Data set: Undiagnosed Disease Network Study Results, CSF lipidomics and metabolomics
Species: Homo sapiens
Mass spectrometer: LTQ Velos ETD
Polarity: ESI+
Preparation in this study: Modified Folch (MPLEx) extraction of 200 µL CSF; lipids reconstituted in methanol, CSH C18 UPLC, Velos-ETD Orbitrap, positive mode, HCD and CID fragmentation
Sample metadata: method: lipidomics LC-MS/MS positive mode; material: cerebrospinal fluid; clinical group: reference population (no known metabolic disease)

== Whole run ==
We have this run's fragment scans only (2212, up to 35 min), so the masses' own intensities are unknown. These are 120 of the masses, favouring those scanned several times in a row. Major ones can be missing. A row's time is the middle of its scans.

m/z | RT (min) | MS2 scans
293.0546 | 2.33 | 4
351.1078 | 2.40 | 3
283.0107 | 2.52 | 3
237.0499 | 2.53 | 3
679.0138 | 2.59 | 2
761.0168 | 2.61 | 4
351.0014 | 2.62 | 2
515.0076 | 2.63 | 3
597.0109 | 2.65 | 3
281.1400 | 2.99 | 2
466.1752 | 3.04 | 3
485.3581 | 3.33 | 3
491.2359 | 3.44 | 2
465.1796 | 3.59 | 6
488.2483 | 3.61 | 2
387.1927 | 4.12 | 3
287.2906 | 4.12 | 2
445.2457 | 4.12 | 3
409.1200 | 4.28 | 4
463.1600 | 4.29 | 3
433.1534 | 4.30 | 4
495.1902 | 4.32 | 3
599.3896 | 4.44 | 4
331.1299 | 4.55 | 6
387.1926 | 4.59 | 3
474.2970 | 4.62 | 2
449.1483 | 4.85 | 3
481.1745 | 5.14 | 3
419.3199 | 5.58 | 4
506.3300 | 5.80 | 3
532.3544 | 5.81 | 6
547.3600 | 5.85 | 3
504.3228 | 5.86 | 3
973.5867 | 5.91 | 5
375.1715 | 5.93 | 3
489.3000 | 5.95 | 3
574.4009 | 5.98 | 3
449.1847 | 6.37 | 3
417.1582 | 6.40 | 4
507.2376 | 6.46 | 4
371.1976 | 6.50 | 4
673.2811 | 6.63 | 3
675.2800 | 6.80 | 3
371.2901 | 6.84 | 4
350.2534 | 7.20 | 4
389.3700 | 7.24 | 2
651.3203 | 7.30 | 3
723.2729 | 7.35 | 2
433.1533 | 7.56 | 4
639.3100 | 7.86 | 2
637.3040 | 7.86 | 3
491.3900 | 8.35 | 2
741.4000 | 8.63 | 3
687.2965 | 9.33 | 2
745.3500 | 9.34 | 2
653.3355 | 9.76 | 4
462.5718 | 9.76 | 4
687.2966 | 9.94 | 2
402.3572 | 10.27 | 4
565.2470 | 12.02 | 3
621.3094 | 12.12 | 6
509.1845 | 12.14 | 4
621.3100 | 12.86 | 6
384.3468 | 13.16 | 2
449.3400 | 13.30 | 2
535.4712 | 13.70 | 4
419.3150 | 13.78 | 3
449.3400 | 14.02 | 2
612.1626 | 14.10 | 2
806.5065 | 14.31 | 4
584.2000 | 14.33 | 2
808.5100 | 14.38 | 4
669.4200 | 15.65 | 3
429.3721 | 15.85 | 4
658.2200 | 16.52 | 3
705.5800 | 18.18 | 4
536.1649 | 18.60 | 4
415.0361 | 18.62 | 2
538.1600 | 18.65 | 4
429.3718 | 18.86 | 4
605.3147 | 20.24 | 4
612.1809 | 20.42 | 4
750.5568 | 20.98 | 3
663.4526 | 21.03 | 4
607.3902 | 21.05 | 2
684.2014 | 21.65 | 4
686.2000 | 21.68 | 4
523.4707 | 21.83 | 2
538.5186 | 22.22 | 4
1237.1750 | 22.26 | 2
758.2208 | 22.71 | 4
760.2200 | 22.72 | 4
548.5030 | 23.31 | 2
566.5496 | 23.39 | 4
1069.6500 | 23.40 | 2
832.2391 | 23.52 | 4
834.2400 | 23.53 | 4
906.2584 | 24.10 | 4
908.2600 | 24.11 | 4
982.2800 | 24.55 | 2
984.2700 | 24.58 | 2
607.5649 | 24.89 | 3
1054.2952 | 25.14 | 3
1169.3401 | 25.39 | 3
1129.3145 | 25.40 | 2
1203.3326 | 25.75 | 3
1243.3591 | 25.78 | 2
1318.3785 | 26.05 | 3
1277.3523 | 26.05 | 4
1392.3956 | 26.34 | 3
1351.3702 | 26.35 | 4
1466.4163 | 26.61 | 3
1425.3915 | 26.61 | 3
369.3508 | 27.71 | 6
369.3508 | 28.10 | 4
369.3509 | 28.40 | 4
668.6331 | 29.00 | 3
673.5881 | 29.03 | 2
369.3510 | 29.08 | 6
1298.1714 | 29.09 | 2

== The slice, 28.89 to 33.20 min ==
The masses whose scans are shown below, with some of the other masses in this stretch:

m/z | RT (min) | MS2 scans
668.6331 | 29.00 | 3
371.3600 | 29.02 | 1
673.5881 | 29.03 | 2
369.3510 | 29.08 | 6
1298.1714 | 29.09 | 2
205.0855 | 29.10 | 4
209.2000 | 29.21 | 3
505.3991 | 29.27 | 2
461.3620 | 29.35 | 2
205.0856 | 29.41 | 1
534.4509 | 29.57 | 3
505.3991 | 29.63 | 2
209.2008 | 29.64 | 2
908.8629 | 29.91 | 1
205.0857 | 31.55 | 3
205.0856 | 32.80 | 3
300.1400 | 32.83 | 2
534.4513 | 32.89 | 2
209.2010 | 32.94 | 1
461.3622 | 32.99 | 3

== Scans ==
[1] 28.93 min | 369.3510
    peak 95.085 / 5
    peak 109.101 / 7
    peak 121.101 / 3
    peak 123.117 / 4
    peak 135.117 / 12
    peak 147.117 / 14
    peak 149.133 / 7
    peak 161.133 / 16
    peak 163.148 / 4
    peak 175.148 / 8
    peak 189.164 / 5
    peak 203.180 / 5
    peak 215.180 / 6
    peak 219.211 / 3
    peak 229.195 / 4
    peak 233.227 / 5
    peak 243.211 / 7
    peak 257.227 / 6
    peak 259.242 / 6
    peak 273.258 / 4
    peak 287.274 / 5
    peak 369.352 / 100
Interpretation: The ion is C27H45+.

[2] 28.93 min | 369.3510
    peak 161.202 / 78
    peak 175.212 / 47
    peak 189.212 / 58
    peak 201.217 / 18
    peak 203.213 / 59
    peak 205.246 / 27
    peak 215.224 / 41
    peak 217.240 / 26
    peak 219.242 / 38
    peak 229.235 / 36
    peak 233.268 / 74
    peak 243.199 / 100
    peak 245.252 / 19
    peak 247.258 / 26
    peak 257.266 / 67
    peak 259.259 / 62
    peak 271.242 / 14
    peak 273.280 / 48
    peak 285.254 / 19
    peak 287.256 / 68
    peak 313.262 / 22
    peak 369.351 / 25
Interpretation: The ion is C27H45+. A better scan would help confirm this. Much of the strong signal is not assigned to this ion.

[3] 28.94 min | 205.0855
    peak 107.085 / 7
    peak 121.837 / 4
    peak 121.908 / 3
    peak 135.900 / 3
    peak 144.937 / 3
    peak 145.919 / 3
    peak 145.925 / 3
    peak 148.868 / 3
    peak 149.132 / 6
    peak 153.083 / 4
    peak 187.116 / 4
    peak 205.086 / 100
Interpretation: The ion is C12H13O3+. A better scan would help confirm this.

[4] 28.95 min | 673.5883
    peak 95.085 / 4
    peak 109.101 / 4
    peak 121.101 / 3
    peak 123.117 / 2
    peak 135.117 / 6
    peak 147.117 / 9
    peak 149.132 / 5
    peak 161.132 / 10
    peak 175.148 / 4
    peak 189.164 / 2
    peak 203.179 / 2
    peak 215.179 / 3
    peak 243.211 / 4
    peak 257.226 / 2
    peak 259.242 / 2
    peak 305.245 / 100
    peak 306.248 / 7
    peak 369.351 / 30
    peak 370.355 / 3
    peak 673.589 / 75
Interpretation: C45H78NaO2+; most likely C45H78O2 as [M+Na]+. No structure assigned. Class: Steroids and steroid derivatives.

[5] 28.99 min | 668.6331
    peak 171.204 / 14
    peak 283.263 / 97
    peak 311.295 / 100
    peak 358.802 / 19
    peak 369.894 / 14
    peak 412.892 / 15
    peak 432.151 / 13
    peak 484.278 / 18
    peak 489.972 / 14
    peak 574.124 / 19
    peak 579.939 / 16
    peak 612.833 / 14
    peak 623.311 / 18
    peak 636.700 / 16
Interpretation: Elutes with scan 4, and the two masses fit one molecule, C45H78O2, as [M+Na]+ there and [M+NH4]+ here. The ion is then C45H82NO2+.

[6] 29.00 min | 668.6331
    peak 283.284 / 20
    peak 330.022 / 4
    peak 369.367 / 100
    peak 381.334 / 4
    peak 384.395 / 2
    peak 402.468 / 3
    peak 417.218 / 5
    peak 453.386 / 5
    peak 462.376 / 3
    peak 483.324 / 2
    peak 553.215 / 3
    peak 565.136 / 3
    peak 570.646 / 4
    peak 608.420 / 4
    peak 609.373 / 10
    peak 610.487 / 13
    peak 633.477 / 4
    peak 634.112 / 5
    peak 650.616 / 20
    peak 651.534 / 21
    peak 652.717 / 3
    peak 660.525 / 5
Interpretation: Elutes with scan 4, and together they fit one molecule, C45H78O2, as [M+Na]+ there and [M+NH4]+ here. The ion is then C45H82NO2+.

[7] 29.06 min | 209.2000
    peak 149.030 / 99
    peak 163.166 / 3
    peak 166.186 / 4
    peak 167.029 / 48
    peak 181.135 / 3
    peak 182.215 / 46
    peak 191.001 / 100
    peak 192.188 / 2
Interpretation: The ion is C13H25N2+. A better scan would help confirm this. Much of the strong signal is not assigned to this ion.

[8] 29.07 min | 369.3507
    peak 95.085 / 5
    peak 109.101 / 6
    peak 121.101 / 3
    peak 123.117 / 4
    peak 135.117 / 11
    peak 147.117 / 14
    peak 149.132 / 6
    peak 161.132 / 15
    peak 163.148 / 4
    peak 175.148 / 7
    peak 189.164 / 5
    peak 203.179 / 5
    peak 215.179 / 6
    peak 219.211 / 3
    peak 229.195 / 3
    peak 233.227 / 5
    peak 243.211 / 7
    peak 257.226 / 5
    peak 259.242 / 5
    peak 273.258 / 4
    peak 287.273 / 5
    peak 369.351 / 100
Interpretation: The ion is C27H45+.

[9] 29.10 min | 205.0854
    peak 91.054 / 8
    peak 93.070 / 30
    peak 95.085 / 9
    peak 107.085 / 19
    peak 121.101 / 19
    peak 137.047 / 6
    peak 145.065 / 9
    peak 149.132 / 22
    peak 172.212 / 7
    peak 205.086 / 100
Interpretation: Ion formula probably C12H13O3+.

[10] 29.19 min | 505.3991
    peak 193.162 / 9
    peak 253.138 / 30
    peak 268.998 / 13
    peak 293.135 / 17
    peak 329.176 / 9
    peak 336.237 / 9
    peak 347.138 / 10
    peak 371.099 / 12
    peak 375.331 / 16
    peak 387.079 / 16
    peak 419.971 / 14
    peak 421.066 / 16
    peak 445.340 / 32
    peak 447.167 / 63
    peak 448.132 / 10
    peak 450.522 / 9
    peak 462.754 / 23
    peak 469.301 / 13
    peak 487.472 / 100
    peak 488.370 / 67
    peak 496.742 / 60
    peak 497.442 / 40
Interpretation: Ion formula probably C30H53N2O4+. A better scan would help confirm this.

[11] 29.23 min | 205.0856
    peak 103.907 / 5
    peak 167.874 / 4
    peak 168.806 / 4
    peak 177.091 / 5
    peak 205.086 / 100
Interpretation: Ion formula probably C12H13O3+. A better scan would help confirm this.

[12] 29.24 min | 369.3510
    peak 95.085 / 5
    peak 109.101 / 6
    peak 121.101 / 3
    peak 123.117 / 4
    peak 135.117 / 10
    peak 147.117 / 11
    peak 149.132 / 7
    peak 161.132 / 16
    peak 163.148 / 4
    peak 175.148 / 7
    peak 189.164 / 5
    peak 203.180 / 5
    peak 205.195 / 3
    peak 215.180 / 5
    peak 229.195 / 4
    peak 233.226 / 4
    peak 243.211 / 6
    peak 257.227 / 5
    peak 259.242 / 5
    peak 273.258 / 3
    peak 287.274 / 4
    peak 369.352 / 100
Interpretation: Fragment formulas: 175.148 C13H19+, 161.132 C12H17+, 149.132 C11H17+, 147.117 C11H15+, 135.117 C10H15+, 109.101 C8H13+. The ion is C27H45+.

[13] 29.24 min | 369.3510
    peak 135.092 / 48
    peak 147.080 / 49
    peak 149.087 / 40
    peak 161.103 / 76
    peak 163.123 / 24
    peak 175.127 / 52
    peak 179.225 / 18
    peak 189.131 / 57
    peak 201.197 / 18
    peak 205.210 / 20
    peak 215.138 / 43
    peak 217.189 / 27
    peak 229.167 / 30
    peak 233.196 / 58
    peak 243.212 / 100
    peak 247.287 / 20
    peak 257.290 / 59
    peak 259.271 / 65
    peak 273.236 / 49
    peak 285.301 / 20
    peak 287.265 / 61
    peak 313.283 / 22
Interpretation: Ion formula probably C27H45+. A better scan would help confirm this. Much of the strong signal is not assigned to this ion.

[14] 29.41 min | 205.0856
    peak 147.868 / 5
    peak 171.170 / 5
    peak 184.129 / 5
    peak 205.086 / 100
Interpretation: Ion formula probably C12H13O3+. A better scan would help confirm this.

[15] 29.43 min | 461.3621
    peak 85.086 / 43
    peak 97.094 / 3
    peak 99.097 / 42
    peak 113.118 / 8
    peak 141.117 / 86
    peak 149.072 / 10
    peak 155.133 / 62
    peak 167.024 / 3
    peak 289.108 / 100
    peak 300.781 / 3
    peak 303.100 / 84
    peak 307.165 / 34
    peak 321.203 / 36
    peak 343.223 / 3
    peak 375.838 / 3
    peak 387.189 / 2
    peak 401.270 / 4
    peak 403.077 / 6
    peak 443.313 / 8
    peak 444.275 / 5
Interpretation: Ion formula probably C29H49O4+. A better scan would help confirm this. Much of the strong signal is not assigned to this ion.

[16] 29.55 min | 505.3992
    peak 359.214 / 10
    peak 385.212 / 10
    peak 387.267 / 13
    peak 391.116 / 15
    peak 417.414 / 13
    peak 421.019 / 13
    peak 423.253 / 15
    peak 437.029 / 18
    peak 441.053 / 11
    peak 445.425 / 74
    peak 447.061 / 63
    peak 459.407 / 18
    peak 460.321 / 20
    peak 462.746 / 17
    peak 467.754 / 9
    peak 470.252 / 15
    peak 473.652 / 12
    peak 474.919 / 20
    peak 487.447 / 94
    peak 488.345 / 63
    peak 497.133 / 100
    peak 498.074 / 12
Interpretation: Ion formula probably C30H53N2O4+. A better scan would help confirm this. Much of the strong signal is not assigned to this ion.

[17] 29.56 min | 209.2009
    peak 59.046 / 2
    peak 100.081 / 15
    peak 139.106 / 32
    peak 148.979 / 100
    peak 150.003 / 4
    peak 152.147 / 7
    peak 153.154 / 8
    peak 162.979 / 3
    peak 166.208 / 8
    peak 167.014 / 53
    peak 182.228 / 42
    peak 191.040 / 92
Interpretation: The ion is C13H25N2+. A better scan would help confirm this. Much of the strong signal is not assigned to this ion.

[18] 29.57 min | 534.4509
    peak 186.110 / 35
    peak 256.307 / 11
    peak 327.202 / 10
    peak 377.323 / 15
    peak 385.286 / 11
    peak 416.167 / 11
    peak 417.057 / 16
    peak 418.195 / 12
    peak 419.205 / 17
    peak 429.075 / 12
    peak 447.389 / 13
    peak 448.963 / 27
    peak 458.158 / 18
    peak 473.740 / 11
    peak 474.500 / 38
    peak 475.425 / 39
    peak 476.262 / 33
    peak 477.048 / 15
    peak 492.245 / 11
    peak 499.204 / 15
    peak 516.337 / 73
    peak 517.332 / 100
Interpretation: Ion formula probably C33H60NO4+. A better scan would help confirm this. Much of the strong signal is not assigned to this ion.

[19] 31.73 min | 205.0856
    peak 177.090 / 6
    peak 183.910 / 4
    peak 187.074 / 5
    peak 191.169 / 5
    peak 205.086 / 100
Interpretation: Fragments: 187.074 C12H11O2+, 177.090 C11H13O2+. The ion is C12H13O3+.
Ranked candidates for C12H12O3 [M+H]+:
  4-methoxy-7a-methyl-1,1a-dihydrocyclopropa[b]chromen-7-one, COc1ccc2c(c1)OC1CC1(C)C2=O: 0.11
  5-hydroxy-2,2-dimethylchromene-6-carbaldehyde, CC1(C)C=Cc2c(ccc(C=O)c2O)O1: 0.04
  other: 0.85

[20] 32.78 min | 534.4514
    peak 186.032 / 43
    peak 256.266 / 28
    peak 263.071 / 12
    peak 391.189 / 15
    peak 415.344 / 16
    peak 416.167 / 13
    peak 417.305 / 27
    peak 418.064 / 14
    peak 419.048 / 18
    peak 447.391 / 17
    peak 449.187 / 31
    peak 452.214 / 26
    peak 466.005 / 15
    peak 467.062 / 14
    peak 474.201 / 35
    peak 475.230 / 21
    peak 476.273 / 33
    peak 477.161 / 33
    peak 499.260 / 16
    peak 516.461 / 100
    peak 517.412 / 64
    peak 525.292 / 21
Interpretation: Ion formula probably C33H60NO4+. A better scan would help confirm this.

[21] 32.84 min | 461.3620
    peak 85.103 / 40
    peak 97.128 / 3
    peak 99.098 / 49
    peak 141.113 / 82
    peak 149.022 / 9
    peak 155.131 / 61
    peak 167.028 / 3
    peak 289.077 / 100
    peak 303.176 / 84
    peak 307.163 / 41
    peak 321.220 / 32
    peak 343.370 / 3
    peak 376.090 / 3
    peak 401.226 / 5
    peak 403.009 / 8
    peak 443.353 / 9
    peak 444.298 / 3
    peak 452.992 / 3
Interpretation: Ion formula probably C29H49O4+. Another ion of the same compound would help confirm this. Much of the strong signal is not assigned to this ion.

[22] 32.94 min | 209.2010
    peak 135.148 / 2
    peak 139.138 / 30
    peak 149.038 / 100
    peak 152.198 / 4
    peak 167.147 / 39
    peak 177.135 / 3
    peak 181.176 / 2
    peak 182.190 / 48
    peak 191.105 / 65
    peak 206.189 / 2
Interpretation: The ion is C13H25N2+. A better scan would help confirm this. Much of the strong signal is not assigned to this ion.

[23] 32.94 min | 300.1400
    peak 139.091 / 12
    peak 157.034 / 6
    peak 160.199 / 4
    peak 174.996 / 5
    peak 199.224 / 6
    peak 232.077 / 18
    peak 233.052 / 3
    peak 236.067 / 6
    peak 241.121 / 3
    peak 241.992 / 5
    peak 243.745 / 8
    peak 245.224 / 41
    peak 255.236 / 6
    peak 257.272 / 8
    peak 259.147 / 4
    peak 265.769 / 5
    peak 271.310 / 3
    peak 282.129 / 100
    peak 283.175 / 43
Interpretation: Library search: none. No confident formula. Losses from the precursor: H2O to 282.129, C5H8 to 232.077.

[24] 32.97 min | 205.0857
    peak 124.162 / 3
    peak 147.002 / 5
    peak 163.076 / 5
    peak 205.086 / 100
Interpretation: Ion formula probably C12H13O3+.

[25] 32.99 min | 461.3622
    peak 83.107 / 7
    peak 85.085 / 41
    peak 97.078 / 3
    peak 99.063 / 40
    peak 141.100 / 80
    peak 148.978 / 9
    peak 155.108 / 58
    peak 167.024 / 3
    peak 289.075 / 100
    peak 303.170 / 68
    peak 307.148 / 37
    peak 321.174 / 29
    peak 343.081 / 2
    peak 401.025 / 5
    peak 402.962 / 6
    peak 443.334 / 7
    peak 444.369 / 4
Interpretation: Ion formula probably C29H49O4+. Another ion of the same compound would help confirm this. Much of the strong signal is not assigned to this ion.

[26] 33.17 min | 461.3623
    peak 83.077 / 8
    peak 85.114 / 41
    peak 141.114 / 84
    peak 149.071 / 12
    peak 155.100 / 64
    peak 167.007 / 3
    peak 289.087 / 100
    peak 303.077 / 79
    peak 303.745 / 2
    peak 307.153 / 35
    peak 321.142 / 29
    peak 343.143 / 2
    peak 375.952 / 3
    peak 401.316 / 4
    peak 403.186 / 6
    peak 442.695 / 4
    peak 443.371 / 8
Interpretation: Ion formula probably C29H49O4+. Another ion of the same compound would help confirm this. Much of the strong signal is not assigned to this ion.

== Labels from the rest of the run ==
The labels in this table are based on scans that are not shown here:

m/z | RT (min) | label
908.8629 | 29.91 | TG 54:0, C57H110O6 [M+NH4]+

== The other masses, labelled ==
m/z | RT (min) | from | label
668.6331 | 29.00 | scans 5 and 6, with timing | probably [M+NH4]+ of the molecule that gives 673.5881 (C45H78O2)
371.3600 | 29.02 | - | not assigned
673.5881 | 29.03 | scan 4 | probably C45H78O2 [M+Na]+
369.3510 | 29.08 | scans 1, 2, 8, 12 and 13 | C27H45+
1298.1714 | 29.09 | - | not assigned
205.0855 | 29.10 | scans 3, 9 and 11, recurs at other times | probably C12H13O3+ (perhaps background, or a peak's tail)
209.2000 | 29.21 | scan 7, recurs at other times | probably C13H25N2+ (the spectrum may be mixed) (perhaps background, or a peak's tail)
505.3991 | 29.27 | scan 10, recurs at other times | tentatively C30H53N2O4+ (perhaps background, or a peak's tail)
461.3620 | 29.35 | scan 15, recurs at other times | tentatively C29H49O4+ (the spectrum may be mixed) (perhaps background, or a peak's tail)
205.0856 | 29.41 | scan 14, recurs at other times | tentatively C12H13O3+ (perhaps background, or a peak's tail)
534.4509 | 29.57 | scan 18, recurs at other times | tentatively C33H60NO4+ (the spectrum may be mixed) (perhaps background, or a peak's tail)
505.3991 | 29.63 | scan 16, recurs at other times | tentatively C30H53N2O4+ (the spectrum may be mixed) (perhaps background, or a peak's tail)
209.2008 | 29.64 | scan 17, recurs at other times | probably C13H25N2+ (the spectrum may be mixed) (perhaps background, or a peak's tail)
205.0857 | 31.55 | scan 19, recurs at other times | C12H13O3+ (perhaps background, or a peak's tail)
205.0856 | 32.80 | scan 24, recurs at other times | tentatively C12H13O3+ (perhaps background, or a peak's tail)
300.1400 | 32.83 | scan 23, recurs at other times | not assigned (perhaps background, or a peak's tail)
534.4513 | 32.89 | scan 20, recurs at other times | tentatively C33H60NO4+ (perhaps background, or a peak's tail)
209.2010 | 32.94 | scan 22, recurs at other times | probably C13H25N2+ (the spectrum may be mixed) (perhaps background, or a peak's tail)
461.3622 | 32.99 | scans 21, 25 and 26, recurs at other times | tentatively C29H49O4+ (the spectrum may be mixed) (perhaps background, or a peak's tail)

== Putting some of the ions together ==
- At 29.03 min, 2 masses probably come from one molecule, C45H78O2: 673.5881 [M+Na]+ and 668.6331 [M+NH4]+.